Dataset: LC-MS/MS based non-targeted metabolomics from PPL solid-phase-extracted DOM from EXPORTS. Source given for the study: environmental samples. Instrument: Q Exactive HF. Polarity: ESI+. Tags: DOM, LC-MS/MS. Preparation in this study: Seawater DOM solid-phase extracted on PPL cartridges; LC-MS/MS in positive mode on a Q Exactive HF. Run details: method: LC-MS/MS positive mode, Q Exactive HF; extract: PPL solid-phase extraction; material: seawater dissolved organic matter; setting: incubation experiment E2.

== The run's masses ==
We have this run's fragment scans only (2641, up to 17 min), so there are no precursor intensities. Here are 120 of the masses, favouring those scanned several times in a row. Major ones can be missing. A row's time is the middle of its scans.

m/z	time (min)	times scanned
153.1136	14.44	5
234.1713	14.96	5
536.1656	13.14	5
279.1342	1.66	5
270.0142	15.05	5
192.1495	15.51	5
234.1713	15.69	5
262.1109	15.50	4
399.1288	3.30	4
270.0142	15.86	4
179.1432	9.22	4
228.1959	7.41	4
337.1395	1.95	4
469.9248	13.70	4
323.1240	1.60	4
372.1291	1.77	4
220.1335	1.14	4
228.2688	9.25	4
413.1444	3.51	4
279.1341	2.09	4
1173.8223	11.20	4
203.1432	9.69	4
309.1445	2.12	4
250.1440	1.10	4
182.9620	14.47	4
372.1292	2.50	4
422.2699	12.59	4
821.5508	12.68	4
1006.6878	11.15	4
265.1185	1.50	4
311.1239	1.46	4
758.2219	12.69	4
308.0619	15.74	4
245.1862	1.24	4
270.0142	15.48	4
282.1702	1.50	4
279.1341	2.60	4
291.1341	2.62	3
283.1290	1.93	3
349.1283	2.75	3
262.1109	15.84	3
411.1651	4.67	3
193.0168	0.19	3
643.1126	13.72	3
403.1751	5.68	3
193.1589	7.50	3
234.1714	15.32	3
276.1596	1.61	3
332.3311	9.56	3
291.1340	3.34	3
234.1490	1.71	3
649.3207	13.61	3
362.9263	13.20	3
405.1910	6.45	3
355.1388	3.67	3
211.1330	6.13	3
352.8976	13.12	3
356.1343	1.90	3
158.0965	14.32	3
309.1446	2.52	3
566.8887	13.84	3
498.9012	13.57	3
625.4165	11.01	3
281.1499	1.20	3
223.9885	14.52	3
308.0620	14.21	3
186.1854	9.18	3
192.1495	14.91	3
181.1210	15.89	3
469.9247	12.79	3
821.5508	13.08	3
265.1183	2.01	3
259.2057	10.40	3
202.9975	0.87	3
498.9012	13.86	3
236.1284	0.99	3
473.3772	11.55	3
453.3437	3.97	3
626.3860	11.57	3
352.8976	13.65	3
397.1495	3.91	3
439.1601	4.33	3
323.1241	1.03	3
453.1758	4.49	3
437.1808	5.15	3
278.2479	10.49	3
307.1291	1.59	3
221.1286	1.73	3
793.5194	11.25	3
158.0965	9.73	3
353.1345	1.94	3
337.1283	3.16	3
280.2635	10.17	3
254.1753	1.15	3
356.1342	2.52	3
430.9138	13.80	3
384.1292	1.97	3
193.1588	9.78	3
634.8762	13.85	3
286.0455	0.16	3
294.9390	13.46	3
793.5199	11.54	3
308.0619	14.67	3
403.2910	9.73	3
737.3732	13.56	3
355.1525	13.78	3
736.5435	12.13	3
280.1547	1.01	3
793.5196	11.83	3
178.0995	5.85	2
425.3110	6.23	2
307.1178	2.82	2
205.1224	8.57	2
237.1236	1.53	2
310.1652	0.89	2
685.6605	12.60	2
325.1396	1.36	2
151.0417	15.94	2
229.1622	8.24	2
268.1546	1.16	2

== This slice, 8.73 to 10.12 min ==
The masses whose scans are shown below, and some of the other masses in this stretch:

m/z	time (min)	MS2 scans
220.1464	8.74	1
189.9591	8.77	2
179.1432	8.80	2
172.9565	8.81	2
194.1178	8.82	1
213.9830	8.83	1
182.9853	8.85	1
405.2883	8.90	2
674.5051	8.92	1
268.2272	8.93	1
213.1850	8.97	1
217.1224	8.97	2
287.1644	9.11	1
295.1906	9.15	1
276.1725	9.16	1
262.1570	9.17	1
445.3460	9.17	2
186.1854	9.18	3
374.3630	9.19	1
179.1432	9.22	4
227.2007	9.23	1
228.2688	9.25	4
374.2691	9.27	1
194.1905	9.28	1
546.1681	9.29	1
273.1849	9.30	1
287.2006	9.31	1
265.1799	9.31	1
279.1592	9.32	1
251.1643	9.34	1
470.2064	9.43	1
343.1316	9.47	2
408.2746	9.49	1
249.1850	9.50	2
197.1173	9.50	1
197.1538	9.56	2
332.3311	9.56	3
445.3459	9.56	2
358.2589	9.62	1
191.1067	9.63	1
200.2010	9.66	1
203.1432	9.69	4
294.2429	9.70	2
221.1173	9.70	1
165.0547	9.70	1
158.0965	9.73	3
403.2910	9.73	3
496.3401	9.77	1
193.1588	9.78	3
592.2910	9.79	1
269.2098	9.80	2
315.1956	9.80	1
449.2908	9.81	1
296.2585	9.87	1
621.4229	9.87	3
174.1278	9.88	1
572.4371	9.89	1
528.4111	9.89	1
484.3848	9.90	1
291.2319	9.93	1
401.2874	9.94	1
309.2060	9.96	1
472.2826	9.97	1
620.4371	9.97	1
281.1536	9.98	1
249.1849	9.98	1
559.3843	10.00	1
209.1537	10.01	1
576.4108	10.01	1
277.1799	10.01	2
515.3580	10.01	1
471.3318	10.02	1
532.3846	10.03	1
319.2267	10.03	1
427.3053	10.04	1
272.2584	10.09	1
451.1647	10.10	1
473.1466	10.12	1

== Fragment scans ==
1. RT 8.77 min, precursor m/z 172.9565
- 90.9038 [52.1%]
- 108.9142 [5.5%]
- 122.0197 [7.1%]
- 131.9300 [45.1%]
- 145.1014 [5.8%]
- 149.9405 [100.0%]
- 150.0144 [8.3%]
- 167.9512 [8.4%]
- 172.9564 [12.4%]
Likely inorganic or metal-containing ion. Confidence 0.80.

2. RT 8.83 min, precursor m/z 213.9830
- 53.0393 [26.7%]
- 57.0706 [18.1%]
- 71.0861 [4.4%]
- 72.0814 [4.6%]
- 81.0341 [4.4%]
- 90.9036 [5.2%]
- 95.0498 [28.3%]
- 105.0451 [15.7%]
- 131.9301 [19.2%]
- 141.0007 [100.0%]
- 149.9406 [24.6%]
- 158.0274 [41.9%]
No formula scored well. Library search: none.

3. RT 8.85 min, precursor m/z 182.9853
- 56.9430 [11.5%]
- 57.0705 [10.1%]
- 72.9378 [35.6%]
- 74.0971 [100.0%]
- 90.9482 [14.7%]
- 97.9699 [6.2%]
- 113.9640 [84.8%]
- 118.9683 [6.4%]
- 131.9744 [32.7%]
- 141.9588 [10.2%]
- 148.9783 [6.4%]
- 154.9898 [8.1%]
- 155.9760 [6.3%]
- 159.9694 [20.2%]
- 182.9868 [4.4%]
Likely inorganic or metal-containing ion. Confidence 0.80.

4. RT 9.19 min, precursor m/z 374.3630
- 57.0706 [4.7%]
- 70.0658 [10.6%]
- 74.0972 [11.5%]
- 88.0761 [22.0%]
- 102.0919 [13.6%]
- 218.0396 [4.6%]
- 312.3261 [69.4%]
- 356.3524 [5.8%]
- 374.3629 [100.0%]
Composition C22H48NO3+; not identified further.

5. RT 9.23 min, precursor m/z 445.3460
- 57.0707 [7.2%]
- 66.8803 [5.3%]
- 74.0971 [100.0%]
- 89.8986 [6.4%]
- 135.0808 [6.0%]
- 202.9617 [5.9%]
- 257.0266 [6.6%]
Fragments with one fitting formula: 135.0808 C9H11O+, 74.0971 C4H12N+. Tentative formulas, best first: C24H49N2O3S+, score 0.14. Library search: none.

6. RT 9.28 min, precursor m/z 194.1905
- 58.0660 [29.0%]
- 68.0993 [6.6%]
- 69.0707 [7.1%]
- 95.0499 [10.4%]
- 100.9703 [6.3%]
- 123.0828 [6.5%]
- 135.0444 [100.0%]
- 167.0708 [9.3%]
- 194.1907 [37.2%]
Ion formula probably C13H24N+. This scan alone may not settle the call.

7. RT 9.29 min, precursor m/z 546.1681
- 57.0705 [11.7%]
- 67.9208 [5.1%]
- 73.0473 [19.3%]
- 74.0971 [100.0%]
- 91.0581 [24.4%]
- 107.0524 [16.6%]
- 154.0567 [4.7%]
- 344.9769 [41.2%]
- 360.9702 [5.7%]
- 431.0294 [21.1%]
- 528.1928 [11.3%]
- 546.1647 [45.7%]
Fragments with one fitting formula: 74.0971 C4H12N+, 57.0705 C4H9+. No formula scored well. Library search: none.

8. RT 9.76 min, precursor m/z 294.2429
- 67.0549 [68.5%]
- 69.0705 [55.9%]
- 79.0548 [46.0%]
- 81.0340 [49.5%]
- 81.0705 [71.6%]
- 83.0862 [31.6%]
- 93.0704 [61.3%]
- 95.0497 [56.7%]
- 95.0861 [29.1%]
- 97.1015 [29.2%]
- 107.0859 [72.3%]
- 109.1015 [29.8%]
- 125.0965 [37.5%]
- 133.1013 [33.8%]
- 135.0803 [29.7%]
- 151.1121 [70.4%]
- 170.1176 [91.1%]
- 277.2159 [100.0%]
Composition C18H32NO2+; not identified further. Confidence 0.93.
Peak formulas, by exact mass:
- 67.0549: C5H7+
- 69.0705: C5H9+
- 79.0548: C6H7+
- 81.0340: C5H5O+
- 81.0705: C6H9+
- 83.0862: C6H11+
- 93.0704: C7H9+
- 95.0497: C6H7O+
- 95.0861: C7H11+
- 97.1015: C7H13+
- 107.0859: C8H11+
- 109.1015: C8H13+
- 125.0965: C8H13O+
- 133.1013: C10H13+
- 135.0803: C9H11O+
- 151.1121: C10H15O+
- 170.1176: C9H16NO2+

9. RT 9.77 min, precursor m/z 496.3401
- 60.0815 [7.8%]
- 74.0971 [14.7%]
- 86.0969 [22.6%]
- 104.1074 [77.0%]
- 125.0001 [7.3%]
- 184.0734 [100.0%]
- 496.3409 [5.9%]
[M+H]+ of LPC 16:0, C24H50NO7P (rule-based lipid annotation).
Peak formulas, by exact mass:
- 60.0815: C3H10N+
- 74.0971: C4H12N+
- 86.0969: C5H12N+
- 104.1074: C5H14NO+
- 125.0001: C2H6O4P+
- 184.0734: C5H15NO4P+
- 496.3409: precursor

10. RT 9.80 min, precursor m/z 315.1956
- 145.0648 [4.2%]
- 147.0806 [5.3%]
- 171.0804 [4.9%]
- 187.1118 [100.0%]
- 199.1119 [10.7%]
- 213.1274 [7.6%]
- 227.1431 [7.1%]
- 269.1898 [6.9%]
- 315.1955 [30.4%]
Level 2: 1,4a-dimethyl-9-oxo-7-propan-2-yl-3,4,10,10a-tetrahydro-2H-phenanthrene-1-carboxylic acid | C20H26O3 | [M+H]+ | CC(C)c1ccc2c(c1)C(=O)CC1C(C)(C(=O)O)CCCC21C.
Peak formulas, by exact mass:
- 145.0648: C10H9O+
- 147.0806: C10H11O+
- 171.0804: C12H11O+
- 187.1118: C13H15O+
- 199.1119: C14H15O+
- 213.1274: C15H17O+
- 227.1431: C16H19O+
- 315.1955: precursor

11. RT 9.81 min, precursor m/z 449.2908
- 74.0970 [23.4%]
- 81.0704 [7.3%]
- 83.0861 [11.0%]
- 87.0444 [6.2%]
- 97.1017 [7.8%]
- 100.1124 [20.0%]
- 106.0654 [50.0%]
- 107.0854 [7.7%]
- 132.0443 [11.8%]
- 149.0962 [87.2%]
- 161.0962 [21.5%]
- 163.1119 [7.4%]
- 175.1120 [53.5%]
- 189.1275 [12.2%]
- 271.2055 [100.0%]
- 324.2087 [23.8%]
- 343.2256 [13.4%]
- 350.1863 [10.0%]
C26H41O6+; most likely C26H40O6 as [M+H]+. No structure assigned.

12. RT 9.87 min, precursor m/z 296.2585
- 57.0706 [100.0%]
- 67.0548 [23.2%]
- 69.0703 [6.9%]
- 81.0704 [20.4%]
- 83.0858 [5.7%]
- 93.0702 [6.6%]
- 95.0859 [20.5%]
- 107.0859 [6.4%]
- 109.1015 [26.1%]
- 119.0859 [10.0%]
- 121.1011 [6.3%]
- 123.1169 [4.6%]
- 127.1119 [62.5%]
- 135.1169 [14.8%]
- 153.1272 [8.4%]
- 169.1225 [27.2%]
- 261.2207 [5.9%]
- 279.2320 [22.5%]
Composition C18H34NO2+; not identified further. Confidence 0.99.
Peak formulas, by exact mass:
- 57.0706: C4H9+
- 67.0548: C5H7+
- 69.0703: C5H9+
- 81.0704: C6H9+
- 83.0858: C6H11+
- 93.0702: C7H9+
- 95.0859: C7H11+
- 107.0859: C8H11+
- 109.1015: C8H13+
- 119.0859: C9H11+
- 121.1011: C9H13+
- 123.1169: C9H15+
- 127.1119: C8H15O+
- 135.1169: C10H15+
- 153.1272: C10H17O+
- 169.1225: C10H17O2+
- 279.2320: C18H31O2+

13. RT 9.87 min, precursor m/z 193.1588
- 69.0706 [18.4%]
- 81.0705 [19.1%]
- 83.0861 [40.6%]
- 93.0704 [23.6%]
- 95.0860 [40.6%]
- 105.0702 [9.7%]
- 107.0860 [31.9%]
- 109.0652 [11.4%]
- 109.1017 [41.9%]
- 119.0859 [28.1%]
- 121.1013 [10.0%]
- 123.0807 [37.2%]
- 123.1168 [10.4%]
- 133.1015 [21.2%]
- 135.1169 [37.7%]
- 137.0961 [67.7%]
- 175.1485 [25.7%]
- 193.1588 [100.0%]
C13H21O+; most likely C13H20O as [M+H]+. No structure assigned. Confidence 0.80.
Peak formulas, by exact mass:
- 69.0706: C5H9+
- 81.0705: C6H9+
- 83.0861: C6H11+
- 93.0704: C7H9+
- 95.0860: C7H11+
- 105.0702: C8H9+
- 107.0860: C8H11+
- 109.0652: C7H9O+
- 109.1017: C8H13+
- 119.0859: C9H11+
- 121.1013: C9H13+
- 123.0807: C8H11O+
- 123.1168: C9H15+
- 133.1015: C10H13+
- 135.1169: C10H15+
- 137.0961: C9H13O+
- 175.1485: C13H19+
- 193.1588: precursor
Candidates for C13H20O [M+H]+, with the chance of each:
- 29% beta-ionone, CC(=O)C=CC1=C(C)CCCC1(C)C
- 4% 2-methyl-3-(2,6,6-trimethylcyclohex-2-en-1-yl)prop-2-enal, CC(C=O)=CC1C(C)=CCCC1(C)C
- 4% 3a,6-dimethyl-6a-propan-2-yl-3,4-dihydro-1H-pentalen-2-one, CC1=CCC2(C)CC(=O)CC12C(C)C
- 3% CC(C)=C1CCC2(C)CC(=O)CC12C
- 60% other

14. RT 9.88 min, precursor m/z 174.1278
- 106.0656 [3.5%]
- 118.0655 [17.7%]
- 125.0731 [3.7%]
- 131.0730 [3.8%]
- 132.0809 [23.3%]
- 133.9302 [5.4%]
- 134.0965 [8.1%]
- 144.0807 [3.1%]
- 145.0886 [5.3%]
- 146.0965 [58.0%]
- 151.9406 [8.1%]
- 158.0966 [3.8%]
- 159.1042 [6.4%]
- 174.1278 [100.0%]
Composition C12H16N+; not identified further. Confidence 1.00.
Peak formulas, by exact mass:
- 106.0656: C7H8N+
- 118.0655: C8H8N+
- 132.0809: C9H10N+
- 134.0965: C9H12N+
- 144.0807: C10H10N+
- 146.0965: C10H12N+
- 158.0966: C11H12N+
- 159.1042: C11H13N+•
- 174.1278: precursor

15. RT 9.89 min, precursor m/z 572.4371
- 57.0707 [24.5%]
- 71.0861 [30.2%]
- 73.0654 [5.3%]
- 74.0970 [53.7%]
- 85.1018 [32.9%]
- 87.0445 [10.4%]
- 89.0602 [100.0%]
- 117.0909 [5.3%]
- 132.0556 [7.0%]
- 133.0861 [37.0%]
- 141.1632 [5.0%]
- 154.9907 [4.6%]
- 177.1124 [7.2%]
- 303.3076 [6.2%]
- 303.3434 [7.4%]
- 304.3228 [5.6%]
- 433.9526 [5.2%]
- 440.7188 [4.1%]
Composition C28H62NO10+; not identified further. Confidence 1.00. Class: Organooxygen compounds.
Peak formulas, by exact mass:
- 57.0707: C4H9+
- 71.0861: C5H11+
- 73.0654: C4H9O+
- 85.1018: C6H13+
- 87.0445: C4H7O2+
- 89.0602: C4H9O2+
- 117.0909: C6H13O2+
- 133.0861: C6H13O3+
- 177.1124: C8H17O4+

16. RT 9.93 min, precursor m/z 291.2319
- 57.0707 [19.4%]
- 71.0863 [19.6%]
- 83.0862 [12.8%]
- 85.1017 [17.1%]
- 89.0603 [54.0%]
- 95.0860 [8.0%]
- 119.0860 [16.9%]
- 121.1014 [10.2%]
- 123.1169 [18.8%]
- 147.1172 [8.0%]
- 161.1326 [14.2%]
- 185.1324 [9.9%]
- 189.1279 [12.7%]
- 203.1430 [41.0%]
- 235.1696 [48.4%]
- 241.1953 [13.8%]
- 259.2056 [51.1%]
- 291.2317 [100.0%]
C19H31O2+; most likely C19H30O2 as [M+H]+. No structure assigned. Confidence 0.79.
Peak formulas, by exact mass:
- 57.0707: C4H9+
- 71.0863: C5H11+
- 83.0862: C6H11+
- 85.1017: C6H13+
- 95.0860: C7H11+
- 119.0860: C9H11+
- 121.1014: C9H13+
- 123.1169: C9H15+
- 147.1172: C11H15+
- 161.1326: C12H17+
- 189.1279: C13H17O+
- 203.1430: C14H19O+
- 235.1696: C15H23O2+
- 241.1953: C18H25+
- 259.2056: C18H27O+
- 291.2317: precursor

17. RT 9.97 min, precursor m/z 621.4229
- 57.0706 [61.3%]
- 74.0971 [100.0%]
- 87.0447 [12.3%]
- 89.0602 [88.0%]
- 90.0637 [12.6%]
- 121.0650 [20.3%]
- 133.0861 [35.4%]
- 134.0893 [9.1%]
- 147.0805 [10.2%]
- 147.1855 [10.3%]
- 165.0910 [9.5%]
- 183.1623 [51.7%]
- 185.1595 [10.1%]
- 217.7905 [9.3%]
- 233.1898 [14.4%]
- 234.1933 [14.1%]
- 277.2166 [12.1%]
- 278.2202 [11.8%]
Fragments with one fitting formula: 147.0805 C10H11O+, 133.0861 C6H13O3+, 121.0650 C8H9O+, 89.0602 C4H9O2+, 87.0447 C4H7O2+, 74.0971 C4H12N+. No formula scored well. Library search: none.

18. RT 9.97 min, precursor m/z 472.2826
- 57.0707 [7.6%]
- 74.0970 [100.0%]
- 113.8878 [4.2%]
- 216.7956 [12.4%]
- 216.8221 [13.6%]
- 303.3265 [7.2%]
Fragments with one fitting formula: 74.0970 C4H12N+. Tentative formulas, best first: C24H43NO6P+, score 0.17. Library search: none.

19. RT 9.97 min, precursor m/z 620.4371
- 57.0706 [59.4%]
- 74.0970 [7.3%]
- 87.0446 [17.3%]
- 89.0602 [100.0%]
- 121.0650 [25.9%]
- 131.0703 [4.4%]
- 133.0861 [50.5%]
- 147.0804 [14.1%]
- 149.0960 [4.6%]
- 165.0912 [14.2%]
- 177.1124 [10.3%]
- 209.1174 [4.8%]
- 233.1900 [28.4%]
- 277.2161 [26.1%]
C32H62NO10+; most likely C32H58O10 as [M+NH4]+. No structure assigned. Confidence 0.99.
Peak formulas, by exact mass:
- 57.0706: C4H9+
- 87.0446: C4H7O2+
- 89.0602: C4H9O2+
- 121.0650: C8H9O+
- 131.0703: C6H11O3+
- 133.0861: C6H13O3+
- 147.0804: C10H11O+
- 149.0960: C10H13O+
- 165.0912: C10H13O2+
- 177.1124: C8H17O4+
- 209.1174: C12H17O3+
- 233.1900: C16H25O+
Candidates for C32H58O10 [M+NH4]+, with the chance of each:
- 48% Igepal CA, CC(C)(C)CC(C)(C)c1ccc(OCCOCCOCCOCCOCCOCCOCCOCCOCCO)cc1
- 10% CCCCCCCCc1ccc(OCCOCCOCCOCCOCCOCCOCCOCCOCCO)cc1
- 42% other

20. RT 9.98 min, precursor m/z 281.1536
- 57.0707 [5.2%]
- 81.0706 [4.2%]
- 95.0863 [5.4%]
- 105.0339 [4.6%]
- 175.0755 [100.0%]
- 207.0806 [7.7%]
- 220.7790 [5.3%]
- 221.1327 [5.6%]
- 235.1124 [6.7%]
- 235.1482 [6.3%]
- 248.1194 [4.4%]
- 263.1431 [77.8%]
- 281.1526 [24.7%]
Composition C19H21O2+; not identified further. Confidence 0.99.
Peak formulas, by exact mass:
- 57.0707: C4H9+
- 81.0706: C6H9+
- 95.0863: C7H11+
- 105.0339: C7H5O+
- 175.0755: C11H11O2+
- 207.0806: C15H11O+
- 221.1327: C17H17+
- 235.1124: C17H15O+
- 235.1482: C18H19+
- 263.1431: C19H19O+
- 281.1526: precursor

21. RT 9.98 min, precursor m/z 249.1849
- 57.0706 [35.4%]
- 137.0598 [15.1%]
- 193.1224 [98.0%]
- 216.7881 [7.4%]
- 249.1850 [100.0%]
[M+H]+ of C16H24O2, probably 3',5'-Bis(tert-butyl)-4'-hydroxyacetophenone, CC(=O)c1cc(C(C)(C)C)c(O)c(C(C)(C)C)c1. Confidence 0.74.
Peak formulas, by exact mass:
- 57.0706: C4H9+
- 137.0598: C8H9O2+
- 193.1224: C12H17O2+
- 249.1850: precursor
Candidates for C16H24O2 [M+H]+, with the chance of each:
- 74% 3',5'-Bis(tert-butyl)-4'-hydroxyacetophenone, CC(=O)c1cc(C(C)(C)C)c(O)c(C(C)(C)C)c1
- 3% 1-(3,5-ditert-butyl-2-hydroxyphenyl)ethanone, CC(=O)c1cc(C(C)(C)C)cc(C(C)(C)C)c1O
- 3% 7-tert-butyl-2,2,8-trimethyl-3,4-dihydrochromen-6-ol, Cc1c2c(cc(O)c1C(C)(C)C)CCC(C)(C)O2
- 20% other

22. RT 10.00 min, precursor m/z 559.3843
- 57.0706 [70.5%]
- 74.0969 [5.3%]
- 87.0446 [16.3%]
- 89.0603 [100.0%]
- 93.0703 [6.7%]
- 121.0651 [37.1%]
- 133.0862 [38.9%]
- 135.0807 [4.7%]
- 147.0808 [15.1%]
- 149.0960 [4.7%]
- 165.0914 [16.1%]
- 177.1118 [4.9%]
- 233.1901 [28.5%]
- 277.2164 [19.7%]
[M+H]+ of C30H54O9, probably Anapoe-X-114, CC(C)(C)CC(C)(C)c1ccc(OCCOCCOCCOCCOCCOCCOCCOCCO)cc1. Confidence 0.70.
Peak formulas, by exact mass:
- 57.0706: C4H9+
- 87.0446: C4H7O2+
- 89.0603: C4H9O2+
- 93.0703: C7H9+
- 121.0651: C8H9O+
- 133.0862: C6H13O3+
- 135.0807: C9H11O+
- 147.0808: C10H11O+
- 149.0960: C10H13O+
- 165.0914: C10H13O2+
- 233.1901: C16H25O+
- 277.2164: C18H29O2+
Candidates for C30H54O9 [M+H]+, with the chance of each:
- 70% Anapoe-X-114, CC(C)(C)CC(C)(C)c1ccc(OCCOCCOCCOCCOCCOCCOCCOCCO)cc1
- 30% other

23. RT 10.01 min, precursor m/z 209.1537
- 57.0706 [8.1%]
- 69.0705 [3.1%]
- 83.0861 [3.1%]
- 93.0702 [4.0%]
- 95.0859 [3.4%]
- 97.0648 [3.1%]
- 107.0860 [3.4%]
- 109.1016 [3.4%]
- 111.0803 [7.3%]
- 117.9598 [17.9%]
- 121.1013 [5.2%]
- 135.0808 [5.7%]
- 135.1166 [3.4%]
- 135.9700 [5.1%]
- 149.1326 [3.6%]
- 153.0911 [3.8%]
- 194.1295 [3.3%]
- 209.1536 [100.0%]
Composition C13H21O2+; not identified further. Confidence 1.00.
Peak formulas, by exact mass:
- 57.0706: C4H9+
- 69.0705: C5H9+
- 83.0861: C6H11+
- 93.0702: C7H9+
- 95.0859: C7H11+
- 97.0648: C6H9O+
- 107.0860: C8H11+
- 109.1016: C8H13+
- 111.0803: C7H11O+
- 121.1013: C9H13+
- 135.0808: C9H11O+
- 135.1166: C10H15+
- 149.1326: C11H17+
- 153.0911: C9H13O2+
- 209.1536: precursor
Candidates for C13H20O2 [M+H]+, with the chance of each:
- 12% CC(=O)C=CC12OC1(C)CCCC2(C)C
- 88% other

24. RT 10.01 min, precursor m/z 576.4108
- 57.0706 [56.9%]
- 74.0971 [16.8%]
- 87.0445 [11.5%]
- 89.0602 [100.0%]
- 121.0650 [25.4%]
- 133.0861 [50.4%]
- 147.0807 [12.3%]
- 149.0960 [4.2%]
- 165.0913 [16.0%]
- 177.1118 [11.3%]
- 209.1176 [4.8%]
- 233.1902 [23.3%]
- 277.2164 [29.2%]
Elutes with scan 22, and together they fit one molecule, C30H54O9, as [M+H]+ there and [M+NH4]+ here. Tentatively Anapoe-X-114, CC(C)(C)CC(C)(C)c1ccc(OCCOCCOCCOCCOCCOCCOCCOCCO)cc1 (C30H54O9, [M+NH4]+). Confidence 0.52.
Peak formulas, by exact mass:
- 57.0706: C4H9+
- 87.0445: C4H7O2+
- 89.0602: C4H9O2+
- 121.0650: C8H9O+
- 133.0861: C6H13O3+
- 147.0807: C10H11O+
- 149.0960: C10H13O+
- 165.0913: C10H13O2+
- 209.1176: C12H17O3+
- 233.1902: C16H25O+
- 277.2164: C18H29O2+
Candidates for C30H54O9 [M+NH4]+, with the chance of each:
- 52% Anapoe-X-114, CC(C)(C)CC(C)(C)c1ccc(OCCOCCOCCOCCOCCOCCOCCOCCO)cc1
- 11% CCCCCCCCc1ccc(OCCOCCOCCOCCOCCOCCOCCOCCO)cc1
- 37% other

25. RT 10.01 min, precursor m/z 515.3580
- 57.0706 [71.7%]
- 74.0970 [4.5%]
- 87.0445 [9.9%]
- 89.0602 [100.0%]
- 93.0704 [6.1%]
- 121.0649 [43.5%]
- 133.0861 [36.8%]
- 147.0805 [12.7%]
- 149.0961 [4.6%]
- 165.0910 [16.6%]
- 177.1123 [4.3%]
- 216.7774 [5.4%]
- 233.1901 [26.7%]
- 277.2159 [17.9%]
[M+H]+ of C28H50O8, probably CC(C)(C)CC(C)(C)c1ccc(OCCOCCOCCOCCOCCOCCOCCO)cc1. Confidence 0.72. Class: Benzene and substituted derivatives.
Peak formulas, by exact mass:
- 57.0706: C4H9+
- 87.0445: C4H7O2+
- 93.0704: C7H9+
- 121.0649: C8H9O+
- 147.0805: C10H11O+
- 149.0961: C10H13O+
- 165.0910: C10H13O2+
- 233.1901: C16H25O+
Candidates for C28H50O8 [M+H]+, with the chance of each:
- 72% CC(C)(C)CC(C)(C)c1ccc(OCCOCCOCCOCCOCCOCCOCCO)cc1
- 28% other

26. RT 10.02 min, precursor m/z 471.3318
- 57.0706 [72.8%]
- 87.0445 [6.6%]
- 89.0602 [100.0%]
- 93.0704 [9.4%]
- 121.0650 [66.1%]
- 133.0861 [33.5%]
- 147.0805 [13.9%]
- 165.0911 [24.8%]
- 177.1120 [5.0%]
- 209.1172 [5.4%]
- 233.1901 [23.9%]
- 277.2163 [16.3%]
[M+H]+ of C26H46O7, probably CC(C)(C)CC(C)(C)c1ccc(OCCOCCOCCOCCOCCOCCO)cc1. Confidence 0.77.
Peak formulas, by exact mass:
- 57.0706: C4H9+
- 87.0445: C4H7O2+
- 93.0704: C7H9+
- 121.0650: C8H9O+
- 147.0805: C10H11O+
- 165.0911: C10H13O2+
- 209.1172: C12H17O3+
- 233.1901: C16H25O+
- 277.2163: C18H29O2+
Candidates for C26H46O7 [M+H]+, with the chance of each:
- 77% CC(C)(C)CC(C)(C)c1ccc(OCCOCCOCCOCCOCCOCCO)cc1
- 23% other

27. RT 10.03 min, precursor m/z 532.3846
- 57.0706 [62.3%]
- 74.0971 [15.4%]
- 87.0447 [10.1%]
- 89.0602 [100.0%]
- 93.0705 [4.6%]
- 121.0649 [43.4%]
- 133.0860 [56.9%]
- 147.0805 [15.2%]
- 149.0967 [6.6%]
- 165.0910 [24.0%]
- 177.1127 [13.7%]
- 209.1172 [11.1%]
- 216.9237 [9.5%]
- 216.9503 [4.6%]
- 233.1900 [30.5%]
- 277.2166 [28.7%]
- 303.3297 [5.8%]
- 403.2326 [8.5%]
Elutes with scan 25, and the two masses fit one molecule, C28H50O8, as [M+H]+ there and [M+NH4]+ here. [M+NH4]+ of C28H50O8, probably CC(C)(C)CC(C)(C)c1ccc(OCCOCCOCCOCCOCCOCCOCCO)cc1. Confidence 0.77.
Peak formulas, by exact mass:
- 57.0706: C4H9+
- 87.0447: C4H7O2+
- 93.0705: C7H9+
- 121.0649: C8H9O+
- 147.0805: C10H11O+
- 149.0967: C10H13O+
- 165.0910: C10H13O2+
- 209.1172: C12H17O3+
- 233.1900: C16H25O+
- 277.2166: C18H29O2+
Candidates for C28H50O8 [M+NH4]+, with the chance of each:
- 77% CC(C)(C)CC(C)(C)c1ccc(OCCOCCOCCOCCOCCOCCOCCO)cc1
- 23% other

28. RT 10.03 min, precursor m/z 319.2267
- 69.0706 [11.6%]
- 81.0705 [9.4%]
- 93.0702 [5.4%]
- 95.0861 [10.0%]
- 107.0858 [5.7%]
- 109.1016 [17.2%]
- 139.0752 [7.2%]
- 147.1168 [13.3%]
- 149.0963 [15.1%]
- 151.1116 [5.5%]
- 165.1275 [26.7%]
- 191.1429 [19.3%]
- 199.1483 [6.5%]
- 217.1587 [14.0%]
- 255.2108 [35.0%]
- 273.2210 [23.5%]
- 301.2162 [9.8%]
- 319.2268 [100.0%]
C20H31O3+; most likely C20H30O3 as [M+H]+. No structure assigned. Confidence 0.94. Class: Prenol lipids.
Peak formulas, by exact mass:
- 69.0706: C5H9+
- 81.0705: C6H9+
- 93.0702: C7H9+
- 95.0861: C7H11+
- 107.0858: C8H11+
- 109.1016: C8H13+
- 139.0752: C8H11O2+
- 147.1168: C11H15+
- 149.0963: C10H13O+
- 151.1116: C10H15O+
- 165.1275: C11H17O+
- 191.1429: C13H19O+
- 199.1483: C15H19+
- 217.1587: C15H21O+
- 255.2108: C19H27+
- 319.2268: precursor

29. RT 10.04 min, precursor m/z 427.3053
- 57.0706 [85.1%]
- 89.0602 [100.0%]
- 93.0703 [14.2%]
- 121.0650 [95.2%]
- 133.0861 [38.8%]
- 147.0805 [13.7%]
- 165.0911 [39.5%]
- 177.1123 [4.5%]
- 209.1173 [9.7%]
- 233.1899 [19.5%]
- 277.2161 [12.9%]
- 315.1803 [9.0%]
Tentatively CC(C)(C)CC(C)(C)c1ccc(OCCOCCOCCOCCOCCO)cc1 (C24H42O6, [M+H]+). Confidence 0.69.
Peak formulas, by exact mass:
- 57.0706: C4H9+
- 93.0703: C7H9+
- 121.0650: C8H9O+
- 147.0805: C10H11O+
- 165.0911: C10H13O2+
- 209.1173: C12H17O3+
- 233.1899: C16H25O+
Candidates for C24H42O6 [M+H]+, with the chance of each:
- 69% CC(C)(C)CC(C)(C)c1ccc(OCCOCCOCCOCCOCCO)cc1
- 31% other

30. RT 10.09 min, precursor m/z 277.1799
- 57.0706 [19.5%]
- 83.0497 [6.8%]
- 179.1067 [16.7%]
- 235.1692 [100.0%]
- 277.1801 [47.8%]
Tentatively (2,6-ditert-butyl-4-formylphenyl) acetate, CC(=O)Oc1c(C(C)(C)C)cc(C=O)cc1C(C)(C)C or a related isomer (C17H24O3, [M+H]+). Confidence 0.51.
Peak formulas, by exact mass:
- 57.0706: C4H9+
- 83.0497: C5H7O+
- 179.1067: C11H15O2+
- 235.1692: C15H23O2+
- 277.1801: precursor
Candidates for C17H24O3 [M+H]+, with the chance of each:
- 38% (2,6-ditert-butyl-4-formylphenyl) acetate, CC(=O)Oc1c(C(C)(C)C)cc(C=O)cc1C(C)(C)C
- 5% (2,4-ditert-butyl-6-formylphenyl) acetate, CC(=O)Oc1c(C=O)cc(C(C)(C)C)cc1C(C)(C)C
- 3% (3,6-ditert-butyl-2-formylphenyl) acetate, CC(=O)Oc1c(C(C)(C)C)ccc(C(C)(C)C)c1C=O
- 3% CC(=O)OC=C1C=C(C(C)(C)C)C(=O)C(C(C)(C)C)=C1
- 51% other

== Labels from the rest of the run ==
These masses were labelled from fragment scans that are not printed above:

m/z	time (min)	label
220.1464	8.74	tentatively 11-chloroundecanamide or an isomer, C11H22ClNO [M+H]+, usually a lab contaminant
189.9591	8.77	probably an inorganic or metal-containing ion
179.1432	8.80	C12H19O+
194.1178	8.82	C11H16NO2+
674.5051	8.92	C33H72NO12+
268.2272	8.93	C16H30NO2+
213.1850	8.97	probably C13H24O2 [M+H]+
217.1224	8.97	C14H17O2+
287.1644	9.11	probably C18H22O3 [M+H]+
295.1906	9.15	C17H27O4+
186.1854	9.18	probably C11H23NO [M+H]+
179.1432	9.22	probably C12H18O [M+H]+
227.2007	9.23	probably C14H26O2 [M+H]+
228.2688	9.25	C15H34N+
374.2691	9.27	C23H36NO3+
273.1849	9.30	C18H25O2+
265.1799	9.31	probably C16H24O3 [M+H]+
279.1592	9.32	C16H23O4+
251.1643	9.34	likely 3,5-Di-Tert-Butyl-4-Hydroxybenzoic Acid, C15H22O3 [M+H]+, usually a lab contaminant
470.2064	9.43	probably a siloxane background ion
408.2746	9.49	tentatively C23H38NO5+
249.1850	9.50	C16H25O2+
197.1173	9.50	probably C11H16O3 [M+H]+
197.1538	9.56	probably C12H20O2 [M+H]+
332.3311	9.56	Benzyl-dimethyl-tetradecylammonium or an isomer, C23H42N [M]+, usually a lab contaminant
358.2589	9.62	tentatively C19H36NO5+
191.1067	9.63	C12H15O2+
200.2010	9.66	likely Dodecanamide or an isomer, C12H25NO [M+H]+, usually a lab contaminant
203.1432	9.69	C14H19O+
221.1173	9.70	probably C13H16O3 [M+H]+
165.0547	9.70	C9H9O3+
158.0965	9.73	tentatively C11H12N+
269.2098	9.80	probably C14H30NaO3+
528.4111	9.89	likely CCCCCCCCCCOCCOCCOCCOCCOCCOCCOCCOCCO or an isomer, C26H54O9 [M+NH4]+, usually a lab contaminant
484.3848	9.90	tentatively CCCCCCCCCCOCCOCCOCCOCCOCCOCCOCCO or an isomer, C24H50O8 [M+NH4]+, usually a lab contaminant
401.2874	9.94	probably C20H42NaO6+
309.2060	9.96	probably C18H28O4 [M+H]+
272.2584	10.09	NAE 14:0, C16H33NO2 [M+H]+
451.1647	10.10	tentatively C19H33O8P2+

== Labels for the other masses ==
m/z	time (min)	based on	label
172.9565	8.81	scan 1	probably an inorganic or metal-containing ion
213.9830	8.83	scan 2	unassigned
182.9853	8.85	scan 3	probably an inorganic or metal-containing ion
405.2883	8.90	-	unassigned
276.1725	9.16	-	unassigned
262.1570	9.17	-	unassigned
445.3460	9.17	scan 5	unassigned
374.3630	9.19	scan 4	probably C22H48NO3+
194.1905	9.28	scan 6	tentatively C13H24N+
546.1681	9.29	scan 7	unassigned
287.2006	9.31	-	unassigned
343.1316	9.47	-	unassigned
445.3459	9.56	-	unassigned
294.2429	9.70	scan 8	C18H32NO2+
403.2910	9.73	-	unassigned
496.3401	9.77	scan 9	LPC 16:0, C24H50NO7P [M+H]+
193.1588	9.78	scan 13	probably C13H20O [M+H]+
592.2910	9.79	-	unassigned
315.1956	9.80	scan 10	putatively 1,4a-dimethyl-9-oxo-7-propan-2-yl-3,4,10,10a-tetrahydro-2H-phenanthrene-1-carboxylic acid, C20H26O3 [M+H]+
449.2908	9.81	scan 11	probably C26H40O6 [M+H]+
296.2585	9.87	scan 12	C18H34NO2+
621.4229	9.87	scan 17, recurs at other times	unassigned (perhaps background, or a peak's tail)
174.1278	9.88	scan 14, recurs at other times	C12H16N+ (perhaps background, or a peak's tail)
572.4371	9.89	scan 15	C28H62NO10+
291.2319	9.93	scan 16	probably C19H30O2 [M+H]+
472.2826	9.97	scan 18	unassigned
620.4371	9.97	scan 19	probably C32H58O10 [M+NH4]+
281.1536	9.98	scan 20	C19H21O2+
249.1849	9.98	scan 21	likely 3',5'-Bis(tert-butyl)-4'-hydroxyacetophenone, C16H24O2 [M+H]+, usually a lab contaminant
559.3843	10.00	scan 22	likely Anapoe-X-114, C30H54O9 [M+H]+, usually a lab contaminant
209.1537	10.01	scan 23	C13H21O2+
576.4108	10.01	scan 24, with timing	probably [M+NH4]+ of the molecule that gives 559.3843 (likely Anapoe-X-114), usually a lab contaminant
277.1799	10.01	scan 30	tentatively (2,6-ditert-butyl-4-formylphenyl) acetate or an isomer, C17H24O3 [M+H]+, usually a lab contaminant
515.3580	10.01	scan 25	likely CC(C)(C)CC(C)(C)c1ccc(OCCOCCOCCOCCOCCOCCOCCO)cc1, C28H50O8 [M+H]+, usually a lab contaminant
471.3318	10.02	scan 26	likely CC(C)(C)CC(C)(C)c1ccc(OCCOCCOCCOCCOCCOCCO)cc1, C26H46O7 [M+H]+, usually a lab contaminant
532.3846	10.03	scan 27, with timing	probably [M+NH4]+ of the molecule that gives 515.3580 (C28H50O8), usually a lab contaminant
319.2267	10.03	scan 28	probably C20H30O3 [M+H]+
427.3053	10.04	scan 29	tentatively CC(C)(C)CC(C)(C)c1ccc(OCCOCCOCCOCCOCCO)cc1, C24H42O6 [M+H]+, usually a lab contaminant
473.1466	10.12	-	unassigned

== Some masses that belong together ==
- At 10.00 min, 2 masses probably come from one molecule, likely Anapoe-X-114 (C30H54O9), usually a lab contaminant: 559.3843 [M+H]+ and 576.4108 [M+NH4]+.
- At 10.01 min, 2 masses probably come from one molecule, likely CC(C)(C)CC(C)(C)c1ccc(OCCOCCOCCOCCOCCOCCOCCO)cc1 (C28H50O8), usually a lab contaminant: 515.3580 [M+H]+ and 532.3846 [M+NH4]+.